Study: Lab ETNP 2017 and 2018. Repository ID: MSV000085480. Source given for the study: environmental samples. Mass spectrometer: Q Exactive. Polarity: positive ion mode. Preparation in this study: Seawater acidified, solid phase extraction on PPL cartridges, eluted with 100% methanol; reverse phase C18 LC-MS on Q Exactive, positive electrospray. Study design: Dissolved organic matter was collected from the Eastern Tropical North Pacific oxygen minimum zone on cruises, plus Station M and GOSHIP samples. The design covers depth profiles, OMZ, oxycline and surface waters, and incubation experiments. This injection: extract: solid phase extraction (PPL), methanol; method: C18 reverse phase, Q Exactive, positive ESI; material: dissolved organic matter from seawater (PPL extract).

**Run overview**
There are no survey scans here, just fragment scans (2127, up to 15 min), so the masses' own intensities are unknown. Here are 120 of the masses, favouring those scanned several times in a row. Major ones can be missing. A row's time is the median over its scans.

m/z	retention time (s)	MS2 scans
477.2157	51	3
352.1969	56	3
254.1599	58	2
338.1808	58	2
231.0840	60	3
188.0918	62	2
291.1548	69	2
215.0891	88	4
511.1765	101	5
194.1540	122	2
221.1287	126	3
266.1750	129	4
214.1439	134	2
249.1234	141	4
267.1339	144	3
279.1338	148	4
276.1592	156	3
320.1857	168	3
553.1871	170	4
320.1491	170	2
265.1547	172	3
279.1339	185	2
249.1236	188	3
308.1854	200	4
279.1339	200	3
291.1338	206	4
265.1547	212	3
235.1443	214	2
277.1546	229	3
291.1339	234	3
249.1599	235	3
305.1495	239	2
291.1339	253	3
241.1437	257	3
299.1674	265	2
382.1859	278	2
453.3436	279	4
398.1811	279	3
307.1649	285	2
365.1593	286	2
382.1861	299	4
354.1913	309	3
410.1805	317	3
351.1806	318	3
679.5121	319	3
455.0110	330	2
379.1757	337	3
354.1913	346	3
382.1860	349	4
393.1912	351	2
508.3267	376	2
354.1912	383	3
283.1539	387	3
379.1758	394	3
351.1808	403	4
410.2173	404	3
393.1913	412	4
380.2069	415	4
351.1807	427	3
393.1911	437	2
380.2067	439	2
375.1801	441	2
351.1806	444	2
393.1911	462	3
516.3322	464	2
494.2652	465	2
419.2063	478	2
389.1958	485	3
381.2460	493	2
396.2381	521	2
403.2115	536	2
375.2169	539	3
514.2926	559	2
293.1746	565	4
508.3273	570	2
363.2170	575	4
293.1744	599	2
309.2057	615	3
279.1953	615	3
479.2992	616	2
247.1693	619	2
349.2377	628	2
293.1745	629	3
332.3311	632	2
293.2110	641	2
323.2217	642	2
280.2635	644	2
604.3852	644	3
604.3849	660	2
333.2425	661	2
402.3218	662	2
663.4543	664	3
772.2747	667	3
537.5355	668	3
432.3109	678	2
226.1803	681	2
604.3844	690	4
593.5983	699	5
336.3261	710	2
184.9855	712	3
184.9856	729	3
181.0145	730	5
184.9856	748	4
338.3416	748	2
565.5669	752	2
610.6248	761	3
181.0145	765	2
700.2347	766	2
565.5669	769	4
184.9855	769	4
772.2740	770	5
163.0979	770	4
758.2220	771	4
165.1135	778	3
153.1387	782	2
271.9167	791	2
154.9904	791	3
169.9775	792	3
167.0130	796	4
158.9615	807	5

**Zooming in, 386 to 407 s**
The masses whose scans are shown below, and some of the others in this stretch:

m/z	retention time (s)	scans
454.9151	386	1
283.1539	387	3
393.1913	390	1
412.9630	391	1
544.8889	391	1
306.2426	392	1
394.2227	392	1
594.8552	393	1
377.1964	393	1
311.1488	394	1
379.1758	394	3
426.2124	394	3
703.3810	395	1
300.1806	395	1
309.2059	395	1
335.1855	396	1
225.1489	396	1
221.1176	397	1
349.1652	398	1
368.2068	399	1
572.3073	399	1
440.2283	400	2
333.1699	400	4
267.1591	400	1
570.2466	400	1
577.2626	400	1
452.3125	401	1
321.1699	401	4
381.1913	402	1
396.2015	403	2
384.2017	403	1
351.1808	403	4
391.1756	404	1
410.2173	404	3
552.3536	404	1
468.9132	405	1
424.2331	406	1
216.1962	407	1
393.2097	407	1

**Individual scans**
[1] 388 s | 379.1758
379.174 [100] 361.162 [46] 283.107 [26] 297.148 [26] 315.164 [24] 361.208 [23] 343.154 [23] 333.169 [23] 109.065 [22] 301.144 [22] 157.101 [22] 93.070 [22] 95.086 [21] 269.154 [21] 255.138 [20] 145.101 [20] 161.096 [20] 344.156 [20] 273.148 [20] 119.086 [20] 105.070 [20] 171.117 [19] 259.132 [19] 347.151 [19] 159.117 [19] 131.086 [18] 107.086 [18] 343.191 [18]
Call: C20H27O7+; most likely C20H26O7 as [M+H]+. No structure assigned. Confidence 0.94.
Peak formulas, by exact mass:
  93.070 = C7H9+
  95.086 = C7H11+
  105.070 = C8H9+
  107.086 = C8H11+
  109.065 = C7H9O+
  119.086 = C9H11+
  131.086 = C10H11+
  157.101 = C12H13+
  159.117 = C12H15+
  161.096 = C11H13O+
  171.117 = C13H15+
  255.138 = C17H19O2+
  259.132 = C16H19O3+
  269.154 = C18H21O2+
  273.148 = C17H21O3+
  297.148 = C19H21O3+
  301.144 = C18H21O4+ loss of C2H6O3
  333.169 = C19H25O5+ loss of CH2O2
  343.154 = C20H23O5+ loss of 2 H2O
  379.174 = precursor

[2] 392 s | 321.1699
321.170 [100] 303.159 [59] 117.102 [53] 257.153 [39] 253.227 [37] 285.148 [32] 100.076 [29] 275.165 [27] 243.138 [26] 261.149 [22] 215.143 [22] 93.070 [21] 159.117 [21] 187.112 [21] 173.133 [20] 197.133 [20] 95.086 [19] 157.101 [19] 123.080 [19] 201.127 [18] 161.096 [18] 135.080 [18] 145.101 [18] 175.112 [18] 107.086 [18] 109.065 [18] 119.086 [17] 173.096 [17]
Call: C18H25O5+; most likely C18H24O5 as [M+H]+. No structure assigned. Confidence 0.86.
Peak formulas, by exact mass:
  93.070 = C7H9+
  95.086 = C7H11+
  107.086 = C8H11+
  109.065 = C7H9O+
  119.086 = C9H11+
  123.080 = C8H11O+
  157.101 = C12H13+
  159.117 = C12H15+
  161.096 = C11H13O+
  173.096 = C12H13O+
  173.133 = C13H17+
  175.112 = C12H15O+
  187.112 = C13H15O+
  197.133 = C15H17+
  201.127 = C14H17O+
  215.143 = C15H19O+
  243.138 = C16H19O2+ loss of C2H6O3
  257.153 = C17H21O2+ loss of CH2O2 + H2O
  261.149 = C16H21O3+ loss of C2H4O2
  275.165 = C17H23O3+ loss of CH2O2
  285.148 = C18H21O3+ loss of 2 H2O
  303.159 = C18H23O4+ loss of H2O
  321.170 = precursor

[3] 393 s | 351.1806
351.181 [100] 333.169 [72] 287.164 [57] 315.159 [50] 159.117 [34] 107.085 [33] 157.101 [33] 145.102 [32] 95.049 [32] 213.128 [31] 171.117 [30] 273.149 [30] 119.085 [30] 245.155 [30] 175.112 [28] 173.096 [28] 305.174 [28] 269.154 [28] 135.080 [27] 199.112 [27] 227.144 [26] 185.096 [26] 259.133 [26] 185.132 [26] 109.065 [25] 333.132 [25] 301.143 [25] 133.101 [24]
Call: C19H27O6+; most likely C19H26O6 as [M+H]+. No structure assigned. Confidence 0.90.
Peak formulas, by exact mass:
  95.049 = C6H7O+
  107.085 = C8H11+
  109.065 = C7H9O+
  119.085 = C9H11+
  157.101 = C12H13+
  159.117 = C12H15+
  171.117 = C13H15+
  173.096 = C12H13O+
  175.112 = C12H15O+
  185.096 = C13H13O+
  185.132 = C14H17+
  199.112 = C14H15O+
  213.128 = C15H17O+
  227.144 = C16H19O+
  259.133 = C16H19O3+ loss of C3H8O3
  269.154 = C18H21O2+
  273.149 = C17H21O3+ loss of C2H6O3
  287.164 = C18H23O3+ loss of CH2O2 + H2O
  301.143 = C18H21O4+
  305.174 = C18H25O4+ loss of CH2O2
  315.159 = C19H23O4+ loss of 2 H2O
  333.169 = C19H25O5+ loss of H2O
  351.181 = precursor

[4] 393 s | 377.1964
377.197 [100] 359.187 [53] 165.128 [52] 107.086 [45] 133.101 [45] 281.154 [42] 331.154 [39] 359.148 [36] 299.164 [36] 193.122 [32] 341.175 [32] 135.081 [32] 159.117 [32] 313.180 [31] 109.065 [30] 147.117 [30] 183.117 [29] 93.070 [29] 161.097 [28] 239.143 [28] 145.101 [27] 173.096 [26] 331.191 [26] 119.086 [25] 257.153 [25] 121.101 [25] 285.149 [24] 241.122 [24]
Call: Ion formula C21H29O6+; adduct and structure open. Confidence 1.00.
Peak formulas, by exact mass:
  93.070 = C7H9+
  107.086 = C8H11+
  109.065 = C7H9O+
  119.086 = C9H11+
  147.117 = C11H15+
  159.117 = C12H15+
  161.097 = C11H13O+
  165.128 = C11H17O+
  173.096 = C12H13O+
  183.117 = C14H15+
  193.122 = C12H17O2+
  239.143 = C17H19O+
  241.122 = C16H17O2+
  257.153 = C17H21O2+
  281.154 = C19H21O2+
  285.149 = C18H21O3+ loss of C3H8O3
  299.164 = C19H23O3+ loss of C2H6O3
  313.180 = C20H25O3+ loss of CH2O2 + H2O
  331.154 = C19H23O5+ loss of C2H6O
  331.191 = C20H27O4+ loss of CH2O2
  341.175 = C21H25O4+ loss of 2 H2O
  377.197 = precursor

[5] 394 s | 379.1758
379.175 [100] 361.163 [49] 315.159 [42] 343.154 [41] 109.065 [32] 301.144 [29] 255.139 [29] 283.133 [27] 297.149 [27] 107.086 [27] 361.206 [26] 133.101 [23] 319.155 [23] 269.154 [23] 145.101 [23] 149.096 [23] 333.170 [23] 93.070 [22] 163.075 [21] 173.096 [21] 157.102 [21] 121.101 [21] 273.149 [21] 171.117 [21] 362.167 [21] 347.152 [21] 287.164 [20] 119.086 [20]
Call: C20H27O7+; most likely C20H26O7 as [M+H]+. No structure assigned. Confidence 0.94.
Peak formulas, by exact mass:
  93.070 = C7H9+
  107.086 = C8H11+
  109.065 = C7H9O+
  119.086 = C9H11+
  149.096 = C10H13O+
  157.102 = C12H13+
  163.075 = C10H11O2+
  171.117 = C13H15+
  173.096 = C12H13O+
  269.154 = C18H21O2+
  273.149 = C17H21O3+
  283.133 = C18H19O3+
  287.164 = C18H23O3+ loss of C2H4O4
  297.149 = C19H21O3+
  301.144 = C18H21O4+ loss of C2H6O3
  315.159 = C19H23O4+ loss of CH2O2 + H2O
  319.155 = C18H23O5+ loss of C2H4O2
  333.170 = C19H25O5+ loss of CH2O2
  343.154 = C20H23O5+ loss of 2 H2O
  361.163 = C20H25O6+ loss of H2O
  379.175 = precursor

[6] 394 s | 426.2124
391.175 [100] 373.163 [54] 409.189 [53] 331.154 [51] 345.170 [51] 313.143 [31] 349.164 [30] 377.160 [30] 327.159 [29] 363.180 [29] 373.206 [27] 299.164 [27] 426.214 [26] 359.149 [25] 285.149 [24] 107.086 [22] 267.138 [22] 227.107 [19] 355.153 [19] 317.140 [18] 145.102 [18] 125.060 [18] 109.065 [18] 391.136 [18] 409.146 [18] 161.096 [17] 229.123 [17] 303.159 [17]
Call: C21H32NO8+; most likely C21H28O8 as [M+NH4]+. No structure assigned. Confidence 0.94.
Peak formulas, by exact mass:
  107.086 = C8H11+
  109.065 = C7H9O+
  125.060 = C7H9O2+
  161.096 = C11H13O+
  227.107 = C15H15O2+
  229.123 = C15H17O2+
  267.138 = C18H19O2+
  285.149 = C18H21O3+
  299.164 = C19H23O3+
  303.159 = C18H23O4+
  313.143 = C19H21O4+
  327.159 = C20H23O4+
  331.154 = C19H23O5+
  345.170 = C20H25O5+
  349.164 = C19H25O6+ loss of C2H7NO2
  355.153 = C21H23O5+
  359.149 = C20H23O6+
  363.180 = C20H27O6+ loss of CH5NO2
  377.160 = C20H25O7+
  391.175 = C21H27O7+ loss of H2O + NH3
  426.214 = precursor

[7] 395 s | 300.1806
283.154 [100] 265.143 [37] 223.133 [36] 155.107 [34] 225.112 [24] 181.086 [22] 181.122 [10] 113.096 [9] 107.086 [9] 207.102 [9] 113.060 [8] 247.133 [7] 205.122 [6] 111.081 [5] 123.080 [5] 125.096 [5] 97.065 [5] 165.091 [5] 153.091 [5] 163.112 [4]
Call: C15H26NO5+; most likely C15H22O5 as [M+NH4]+. No structure assigned. Confidence 0.99.
Peak formulas, by exact mass:
  97.065 = C6H9O+
  107.086 = C8H11+
  111.081 = C7H11O+
  113.060 = C6H9O2+
  113.096 = C7H13O+
  123.080 = C8H11O+
  125.096 = C8H13O+
  153.091 = C9H13O2+
  155.107 = C9H15O2+
  163.112 = C11H15O+
  165.091 = C10H13O2+
  181.086 = C10H13O3+
  181.122 = C11H17O2+
  205.122 = C13H17O2+
  207.102 = C12H15O3+
  223.133 = C13H19O3+ loss of C2H7NO2
  225.112 = C12H17O4+ loss of C3H9NO
  247.133 = C15H19O3+ loss of 2 H2O + NH3
  265.143 = C15H21O4+ loss of H2O + NH3
  283.154 = C15H23O5+ loss of NH3

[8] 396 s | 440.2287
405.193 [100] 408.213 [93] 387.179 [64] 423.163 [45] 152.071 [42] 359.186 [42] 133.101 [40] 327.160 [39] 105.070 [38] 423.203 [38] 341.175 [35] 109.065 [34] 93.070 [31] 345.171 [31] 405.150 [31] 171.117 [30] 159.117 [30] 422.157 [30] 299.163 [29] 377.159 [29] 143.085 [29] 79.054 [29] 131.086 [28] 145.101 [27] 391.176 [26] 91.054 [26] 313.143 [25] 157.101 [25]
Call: Best ion formula, uncertain: C22H34NO8+. Confidence 0.67.
Peak formulas, by exact mass:
  79.054 = C6H7+
  91.054 = C7H7+
  93.070 = C7H9+
  105.070 = C8H9+
  109.065 = C7H9O+
  131.086 = C10H11+
  143.085 = C11H11+
  152.071 = C8H10NO2+
  157.101 = C12H13+
  159.117 = C12H15+
  171.117 = C13H15+
  299.163 = C19H23O3+
  313.143 = C19H21O4+
  327.160 = C20H23O4+
  341.175 = C21H25O4+
  359.186 = C21H27O5+
  377.159 = C20H25O7+
  387.179 = C22H27O6+ loss of 2 H2O + NH3
  391.176 = C21H27O7+

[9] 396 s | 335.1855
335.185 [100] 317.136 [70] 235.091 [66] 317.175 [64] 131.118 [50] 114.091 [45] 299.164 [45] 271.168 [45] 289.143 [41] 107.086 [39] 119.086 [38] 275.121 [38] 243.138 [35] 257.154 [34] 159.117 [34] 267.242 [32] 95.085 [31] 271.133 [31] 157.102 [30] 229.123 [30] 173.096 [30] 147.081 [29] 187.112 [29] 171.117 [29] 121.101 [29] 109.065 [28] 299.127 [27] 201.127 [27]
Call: Ion formula C19H27O5+; adduct and structure open. Confidence 1.00.
Peak formulas, by exact mass:
  95.085 = C7H11+
  107.086 = C8H11+
  109.065 = C7H9O+
  119.086 = C9H11+
  147.081 = C10H11O+
  157.102 = C12H13+
  159.117 = C12H15+
  171.117 = C13H15+
  173.096 = C12H13O+
  187.112 = C13H15O+
  201.127 = C14H17O+
  229.123 = C15H17O2+
  243.138 = C16H19O2+ loss of C3H8O3
  257.154 = C17H21O2+ loss of C2H6O3
  271.133 = C17H19O3+
  289.143 = C17H21O4+ loss of C2H6O
  299.164 = C19H23O3+ loss of 2 H2O
  317.175 = C19H25O4+ loss of H2O
  335.185 = precursor

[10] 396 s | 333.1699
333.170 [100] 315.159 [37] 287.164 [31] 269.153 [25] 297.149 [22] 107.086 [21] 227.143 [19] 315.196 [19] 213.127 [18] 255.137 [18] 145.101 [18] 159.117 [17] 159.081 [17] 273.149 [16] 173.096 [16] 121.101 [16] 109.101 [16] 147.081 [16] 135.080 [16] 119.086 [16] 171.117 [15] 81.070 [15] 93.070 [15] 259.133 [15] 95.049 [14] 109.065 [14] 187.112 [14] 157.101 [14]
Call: Ion formula C19H25O5+; adduct and structure open. Confidence 1.00.
Peak formulas, by exact mass:
  81.070 = C6H9+
  93.070 = C7H9+
  95.049 = C6H7O+
  107.086 = C8H11+
  109.065 = C7H9O+
  109.101 = C8H13+
  119.086 = C9H11+
  147.081 = C10H11O+
  157.101 = C12H13+
  159.081 = C11H11O+
  159.117 = C12H15+
  171.117 = C13H15+
  173.096 = C12H13O+
  187.112 = C13H15O+
  213.127 = C15H17O+
  227.143 = C16H19O+
  259.133 = C16H19O3+ loss of C3H6O2
  269.153 = C18H21O2+ loss of CH2O2 + H2O
  273.149 = C17H21O3+ loss of C2H4O2
  287.164 = C18H23O3+ loss of CH2O2
  297.149 = C19H21O3+ loss of 2 H2O
  315.159 = C19H23O4+ loss of H2O
  333.170 = precursor

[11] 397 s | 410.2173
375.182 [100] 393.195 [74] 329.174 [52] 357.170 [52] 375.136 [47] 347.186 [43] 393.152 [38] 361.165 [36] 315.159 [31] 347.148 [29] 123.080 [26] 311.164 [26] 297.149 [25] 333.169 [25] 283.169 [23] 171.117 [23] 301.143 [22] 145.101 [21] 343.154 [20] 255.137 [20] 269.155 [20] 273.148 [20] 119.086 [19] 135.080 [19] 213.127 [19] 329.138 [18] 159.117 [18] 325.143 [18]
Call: Small ions: 171.117 C13H15+, 159.117 C12H15+, 123.080 C8H11O+, 119.086 C9H11+.

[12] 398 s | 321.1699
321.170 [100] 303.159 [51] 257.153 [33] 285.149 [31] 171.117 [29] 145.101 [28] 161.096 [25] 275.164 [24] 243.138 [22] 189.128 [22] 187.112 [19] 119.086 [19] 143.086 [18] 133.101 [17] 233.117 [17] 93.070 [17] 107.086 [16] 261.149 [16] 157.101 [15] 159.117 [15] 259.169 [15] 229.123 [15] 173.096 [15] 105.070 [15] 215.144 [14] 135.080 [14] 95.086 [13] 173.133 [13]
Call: C18H25O5+; most likely C18H24O5 as [M+H]+. No structure assigned. Confidence 0.88.
Peak formulas, by exact mass:
  93.070 = C7H9+
  95.086 = C7H11+
  105.070 = C8H9+
  107.086 = C8H11+
  119.086 = C9H11+
  143.086 = C11H11+
  157.101 = C12H13+
  159.117 = C12H15+
  161.096 = C11H13O+
  171.117 = C13H15+
  173.096 = C12H13O+
  173.133 = C13H17+
  187.112 = C13H15O+
  189.128 = C13H17O+
  215.144 = C15H19O+
  229.123 = C15H17O2+ loss of C3H8O3
  233.117 = C14H17O3+ loss of C4H8O2
  243.138 = C16H19O2+ loss of C2H6O3
  257.153 = C17H21O2+ loss of CH2O2 + H2O
  259.169 = C17H23O2+ loss of CH2O3
  261.149 = C16H21O3+ loss of C2H4O2
  275.164 = C17H23O3+ loss of CH2O2
  285.149 = C18H21O3+ loss of 2 H2O
  303.159 = C18H23O4+ loss of H2O
  321.170 = precursor

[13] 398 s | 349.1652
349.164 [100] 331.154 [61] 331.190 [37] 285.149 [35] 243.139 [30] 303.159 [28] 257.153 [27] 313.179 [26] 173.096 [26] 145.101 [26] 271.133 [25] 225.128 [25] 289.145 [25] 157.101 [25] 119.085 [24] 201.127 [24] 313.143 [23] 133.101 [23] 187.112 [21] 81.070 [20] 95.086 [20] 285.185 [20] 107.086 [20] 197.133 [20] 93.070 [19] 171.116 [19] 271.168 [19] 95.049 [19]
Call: C19H25O6+; most likely C19H24O6 as [M+H]+. No structure assigned. Confidence 0.86.
Peak formulas, by exact mass:
  81.070 = C6H9+
  93.070 = C7H9+
  95.049 = C6H7O+
  95.086 = C7H11+
  107.086 = C8H11+
  119.085 = C9H11+
  157.101 = C12H13+
  171.116 = C13H15+
  173.096 = C12H13O+
  187.112 = C13H15O+
  197.133 = C15H17+
  201.127 = C14H17O+
  225.128 = C16H17O+
  243.139 = C16H19O2+
  257.153 = C17H21O2+ loss of C2H4O4
  271.133 = C17H19O3+ loss of C2H6O3
  271.168 = C18H23O2+ loss of CH2O4
  285.149 = C18H21O3+ loss of CH2O2 + H2O
  303.159 = C18H23O4+ loss of CH2O2
  313.143 = C19H21O4+ loss of 2 H2O
  331.154 = C19H23O5+ loss of H2O
  349.164 = precursor

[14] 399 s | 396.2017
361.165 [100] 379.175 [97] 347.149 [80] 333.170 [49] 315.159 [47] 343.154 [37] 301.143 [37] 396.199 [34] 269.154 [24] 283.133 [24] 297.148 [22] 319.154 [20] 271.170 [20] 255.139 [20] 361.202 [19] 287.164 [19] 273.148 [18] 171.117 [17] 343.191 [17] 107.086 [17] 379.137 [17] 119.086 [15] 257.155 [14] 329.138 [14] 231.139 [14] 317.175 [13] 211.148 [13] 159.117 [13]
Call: C20H30NO7+; most likely C20H26O7 as [M+NH4]+. No structure assigned. Confidence 0.95.
Peak formulas, by exact mass:
  107.086 = C8H11+
  119.086 = C9H11+
  159.117 = C12H15+
  171.117 = C13H15+
  211.148 = C16H19+
  231.139 = C15H19O2+
  255.139 = C17H19O2+
  269.154 = C18H21O2+
  271.170 = C18H23O2+
  273.148 = C17H21O3+
  283.133 = C18H19O3+
  287.164 = C18H23O3+
  297.148 = C19H21O3+
  301.143 = C18H21O4+
  315.159 = C19H23O4+
  317.175 = C19H25O4+ loss of CH5NO3
  319.154 = C18H23O5+ loss of C2H7NO2
  329.138 = C19H21O5+
  333.170 = C19H25O5+ loss of CH5NO2
  343.154 = C20H23O5+ loss of 2 H2O + NH3
  347.149 = C19H23O6+
  361.165 = C20H25O6+ loss of H2O + NH3
  379.175 = C20H27O7+ loss of NH3
  396.199 = precursor

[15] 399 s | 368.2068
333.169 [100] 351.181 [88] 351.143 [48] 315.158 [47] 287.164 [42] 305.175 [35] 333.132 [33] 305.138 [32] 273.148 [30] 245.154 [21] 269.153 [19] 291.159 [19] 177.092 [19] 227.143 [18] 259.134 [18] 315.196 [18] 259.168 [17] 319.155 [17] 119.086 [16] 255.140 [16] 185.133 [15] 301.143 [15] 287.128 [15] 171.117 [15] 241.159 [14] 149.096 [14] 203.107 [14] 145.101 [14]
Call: C19H30NO6+; most likely C19H26O6 as [M+NH4]+. No structure assigned. Confidence 0.97.
Peak formulas, by exact mass:
  119.086 = C9H11+
  149.096 = C10H13O+
  171.117 = C13H15+
  177.092 = C11H13O2+
  185.133 = C14H17+
  203.107 = C13H15O2+
  227.143 = C16H19O+
  241.159 = C17H21O+
  245.154 = C16H21O2+
  259.134 = C16H19O3+
  259.168 = C17H23O2+
  269.153 = C18H21O2+
  273.148 = C17H21O3+
  287.128 = C17H19O4+
  287.164 = C18H23O3+
  291.159 = C17H23O4+ loss of C2H7NO2
  301.143 = C18H21O4+
  305.138 = C17H21O5+
  305.175 = C18H25O4+ loss of CH5NO2
  315.158 = C19H23O4+ loss of 2 H2O + NH3
  319.155 = C18H23O5+
  333.169 = C19H25O5+ loss of H2O + NH3
  351.181 = C19H27O6+ loss of NH3

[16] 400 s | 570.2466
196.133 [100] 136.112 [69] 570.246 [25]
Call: Ranked ion formulas (unconfirmed): C27H41NO10P+ 0.36; C32H37NNaO7+ 0.09. Small ions: 136.112 C9H14N+.

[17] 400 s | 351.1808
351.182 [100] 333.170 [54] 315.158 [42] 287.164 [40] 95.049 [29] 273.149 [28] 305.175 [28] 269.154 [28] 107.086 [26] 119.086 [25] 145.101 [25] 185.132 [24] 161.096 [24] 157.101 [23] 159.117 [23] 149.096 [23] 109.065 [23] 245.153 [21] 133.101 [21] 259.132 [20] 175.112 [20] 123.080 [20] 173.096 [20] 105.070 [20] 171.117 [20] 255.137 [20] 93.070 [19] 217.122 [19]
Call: Ion formula C19H27O6+; adduct and structure open. Confidence 1.00.
Peak formulas, by exact mass:
  93.070 = C7H9+
  95.049 = C6H7O+
  105.070 = C8H9+
  107.086 = C8H11+
  109.065 = C7H9O+
  119.086 = C9H11+
  123.080 = C8H11O+
  149.096 = C10H13O+
  157.101 = C12H13+
  159.117 = C12H15+
  161.096 = C11H13O+
  171.117 = C13H15+
  173.096 = C12H13O+
  175.112 = C12H15O+
  185.132 = C14H17+
  217.122 = C14H17O2+
  245.153 = C16H21O2+
  255.137 = C17H19O2+
  259.132 = C16H19O3+ loss of C3H8O3
  269.154 = C18H21O2+
  273.149 = C17H21O3+ loss of C2H6O3
  287.164 = C18H23O3+ loss of CH2O2 + H2O
  305.175 = C18H25O4+ loss of CH2O2
  315.158 = C19H23O4+ loss of 2 H2O
  333.170 = C19H25O5+ loss of H2O
  351.182 = precursor

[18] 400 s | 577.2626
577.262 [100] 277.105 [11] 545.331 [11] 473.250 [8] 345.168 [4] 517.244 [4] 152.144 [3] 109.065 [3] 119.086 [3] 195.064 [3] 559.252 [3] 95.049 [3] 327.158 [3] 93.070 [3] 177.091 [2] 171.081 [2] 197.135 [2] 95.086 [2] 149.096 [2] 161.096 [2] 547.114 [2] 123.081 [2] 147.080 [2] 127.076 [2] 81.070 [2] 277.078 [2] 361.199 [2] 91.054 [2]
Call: Best ion formula, uncertain: C28H42NaO11+. Confidence 0.81.
Peak formulas, by exact mass:
  81.070 = C6H9+
  91.054 = C7H7+
  93.070 = C7H9+
  95.049 = C6H7O+
  95.086 = C7H11+
  109.065 = C7H9O+
  119.086 = C9H11+
  123.081 = C8H11O+
  147.080 = C10H11O+
  149.096 = C10H13O+
  161.096 = C11H13O+
  171.081 = C12H11O+
  177.091 = C11H13O2+
  195.064 = C8H12NaO4+
  277.105 = C13H18NaO5+
  327.158 = C18H24NaO4+
  345.168 = C18H26NaO5+
  361.199 = C19H30NaO5+
  473.250 = C25H38NaO7+
  517.244 = C28H37O9+
  559.252 = C28H40NaO10+ loss of H2O
  577.262 = precursor

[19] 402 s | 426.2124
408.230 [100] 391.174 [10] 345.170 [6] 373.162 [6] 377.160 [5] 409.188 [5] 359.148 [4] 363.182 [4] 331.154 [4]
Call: C21H32NO8+; most likely C21H28O8 as [M+NH4]+. No structure assigned. Some main peaks are unassigned, so the spectrum may be mixed.

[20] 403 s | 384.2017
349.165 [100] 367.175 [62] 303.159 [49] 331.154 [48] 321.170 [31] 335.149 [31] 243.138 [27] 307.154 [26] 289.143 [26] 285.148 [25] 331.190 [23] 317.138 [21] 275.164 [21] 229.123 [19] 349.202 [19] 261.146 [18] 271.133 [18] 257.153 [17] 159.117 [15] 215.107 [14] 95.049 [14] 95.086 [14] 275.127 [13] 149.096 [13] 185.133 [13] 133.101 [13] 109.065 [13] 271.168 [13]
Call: C19H30NO7+; most likely C19H26O7 as [M+NH4]+. No structure assigned. Confidence 0.95.
Peak formulas, by exact mass:
  95.049 = C6H7O+
  95.086 = C7H11+
  109.065 = C7H9O+
  149.096 = C10H13O+
  159.117 = C12H15+
  185.133 = C14H17+
  243.138 = C16H19O2+
  257.153 = C17H21O2+
  271.133 = C17H19O3+
  271.168 = C18H23O2+
  275.127 = C16H19O4+
  275.164 = C17H23O3+
  285.148 = C18H21O3+
  289.143 = C17H21O4+
  303.159 = C18H23O4+
  307.154 = C17H23O5+ loss of C2H7NO2
  317.138 = C18H21O5+
  321.170 = C18H25O5+ loss of CH5NO2
  331.154 = C19H23O5+ loss of 2 H2O + NH3
  335.149 = C18H23O6+
  349.165 = C19H25O6+ loss of H2O + NH3
  367.175 = C19H27O7+ loss of NH3

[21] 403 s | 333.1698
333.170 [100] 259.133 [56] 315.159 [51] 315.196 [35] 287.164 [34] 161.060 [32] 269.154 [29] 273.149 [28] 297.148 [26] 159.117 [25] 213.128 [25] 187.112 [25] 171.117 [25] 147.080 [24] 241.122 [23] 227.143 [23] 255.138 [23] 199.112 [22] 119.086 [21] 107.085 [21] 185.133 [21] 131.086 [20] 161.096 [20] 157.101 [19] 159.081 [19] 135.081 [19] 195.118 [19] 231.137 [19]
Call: Ion formula C19H25O5+; adduct and structure open. Confidence 1.00.
Peak formulas, by exact mass:
  107.085 = C8H11+
  119.086 = C9H11+
  131.086 = C10H11+
  147.080 = C10H11O+
  157.101 = C12H13+
  159.081 = C11H11O+
  159.117 = C12H15+
  161.060 = C10H9O2+
  161.096 = C11H13O+
  171.117 = C13H15+
  185.133 = C14H17+
  187.112 = C13H15O+
  195.118 = C15H15+
  199.112 = C14H15O+
  213.128 = C15H17O+
  227.143 = C16H19O+
  231.137 = C15H19O2+
  241.122 = C16H17O2+ loss of C3H8O3
  255.138 = C17H19O2+ loss of C2H6O3
  259.133 = C16H19O3+ loss of C3H6O2
  269.154 = C18H21O2+ loss of CH2O2 + H2O
  273.149 = C17H21O3+ loss of C2H4O2
  287.164 = C18H23O3+ loss of CH2O2
  297.148 = C19H21O3+ loss of 2 H2O
  315.159 = C19H23O4+ loss of H2O
  333.170 = precursor

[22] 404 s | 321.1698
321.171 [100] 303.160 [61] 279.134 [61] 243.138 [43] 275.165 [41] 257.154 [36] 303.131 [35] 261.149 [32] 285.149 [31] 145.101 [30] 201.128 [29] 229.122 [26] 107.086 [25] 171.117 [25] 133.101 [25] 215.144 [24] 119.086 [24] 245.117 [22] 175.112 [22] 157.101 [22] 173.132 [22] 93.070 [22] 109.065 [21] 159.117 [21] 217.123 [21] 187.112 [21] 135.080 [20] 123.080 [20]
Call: Ion formula C18H25O5+; adduct and structure open. Confidence 0.99.
Peak formulas, by exact mass:
  93.070 = C7H9+
  107.086 = C8H11+
  109.065 = C7H9O+
  119.086 = C9H11+
  123.080 = C8H11O+
  157.101 = C12H13+
  159.117 = C12H15+
  171.117 = C13H15+
  173.132 = C13H17+
  175.112 = C12H15O+
  187.112 = C13H15O+
  201.128 = C14H17O+
  215.144 = C15H19O+
  217.123 = C14H17O2+
  229.122 = C15H17O2+ loss of C3H8O3
  243.138 = C16H19O2+ loss of C2H6O3
  245.117 = C15H17O3+ loss of C3H8O2
  257.154 = C17H21O2+ loss of CH2O2 + H2O
  261.149 = C16H21O3+ loss of C2H4O2
  275.165 = C17H23O3+ loss of CH2O2
  285.149 = C18H21O3+ loss of 2 H2O
  303.160 = C18H23O4+ loss of H2O
  321.171 = precursor

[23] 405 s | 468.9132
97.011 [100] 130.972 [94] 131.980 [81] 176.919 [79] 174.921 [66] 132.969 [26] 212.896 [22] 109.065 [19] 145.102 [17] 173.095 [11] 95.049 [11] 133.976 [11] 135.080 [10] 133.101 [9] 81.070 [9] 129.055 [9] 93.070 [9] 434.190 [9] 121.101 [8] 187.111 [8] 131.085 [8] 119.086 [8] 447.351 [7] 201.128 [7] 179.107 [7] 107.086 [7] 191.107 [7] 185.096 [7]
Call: Small ions: 131.085 C10H11+, 129.055 C6H9O3+, 119.086 C9H11+, 109.065 C7H9O+, 107.086 C8H11+, 95.049 C6H7O+, 93.070 C7H9+, 81.070 C6H9+.

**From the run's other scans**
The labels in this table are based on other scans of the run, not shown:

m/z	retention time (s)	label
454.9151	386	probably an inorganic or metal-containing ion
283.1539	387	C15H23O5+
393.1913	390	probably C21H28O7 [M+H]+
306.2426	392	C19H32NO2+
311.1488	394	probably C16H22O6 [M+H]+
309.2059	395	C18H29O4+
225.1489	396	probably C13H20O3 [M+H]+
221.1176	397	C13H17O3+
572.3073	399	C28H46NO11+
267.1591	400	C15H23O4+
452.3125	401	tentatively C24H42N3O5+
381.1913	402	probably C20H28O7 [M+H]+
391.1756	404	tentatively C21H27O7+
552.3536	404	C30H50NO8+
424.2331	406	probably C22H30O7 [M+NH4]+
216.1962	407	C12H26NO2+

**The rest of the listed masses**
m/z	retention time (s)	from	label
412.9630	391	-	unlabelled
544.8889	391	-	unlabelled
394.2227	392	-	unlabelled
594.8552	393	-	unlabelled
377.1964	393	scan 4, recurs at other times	C21H29O6+ (perhaps background, or a peak's tail)
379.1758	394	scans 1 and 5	probably C20H26O7 [M+H]+
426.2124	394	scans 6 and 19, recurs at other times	probably C21H28O8 [M+NH4]+ (perhaps background, or a peak's tail)
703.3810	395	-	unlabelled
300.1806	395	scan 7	probably C15H22O5 [M+NH4]+
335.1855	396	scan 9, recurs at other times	C19H27O5+ (perhaps background, or a peak's tail)
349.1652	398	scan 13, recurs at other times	probably C19H24O6 [M+H]+ (perhaps background, or a peak's tail)
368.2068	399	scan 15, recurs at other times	probably C19H26O6 [M+NH4]+ (perhaps background, or a peak's tail)
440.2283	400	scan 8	tentatively C22H34NO8+
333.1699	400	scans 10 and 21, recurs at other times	C19H25O5+ (perhaps background, or a peak's tail)
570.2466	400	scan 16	unlabelled
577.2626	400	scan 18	tentatively C28H42NaO11+
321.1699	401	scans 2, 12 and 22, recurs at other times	probably C18H24O5 [M+H]+ (perhaps background, or a peak's tail)
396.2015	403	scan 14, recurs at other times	probably C20H26O7 [M+NH4]+ (perhaps background, or a peak's tail)
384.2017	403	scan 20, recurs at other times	probably C19H26O7 [M+NH4]+ (perhaps background, or a peak's tail)
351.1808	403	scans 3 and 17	probably C19H26O6 [M+H]+
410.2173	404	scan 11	unlabelled
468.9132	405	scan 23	unlabelled
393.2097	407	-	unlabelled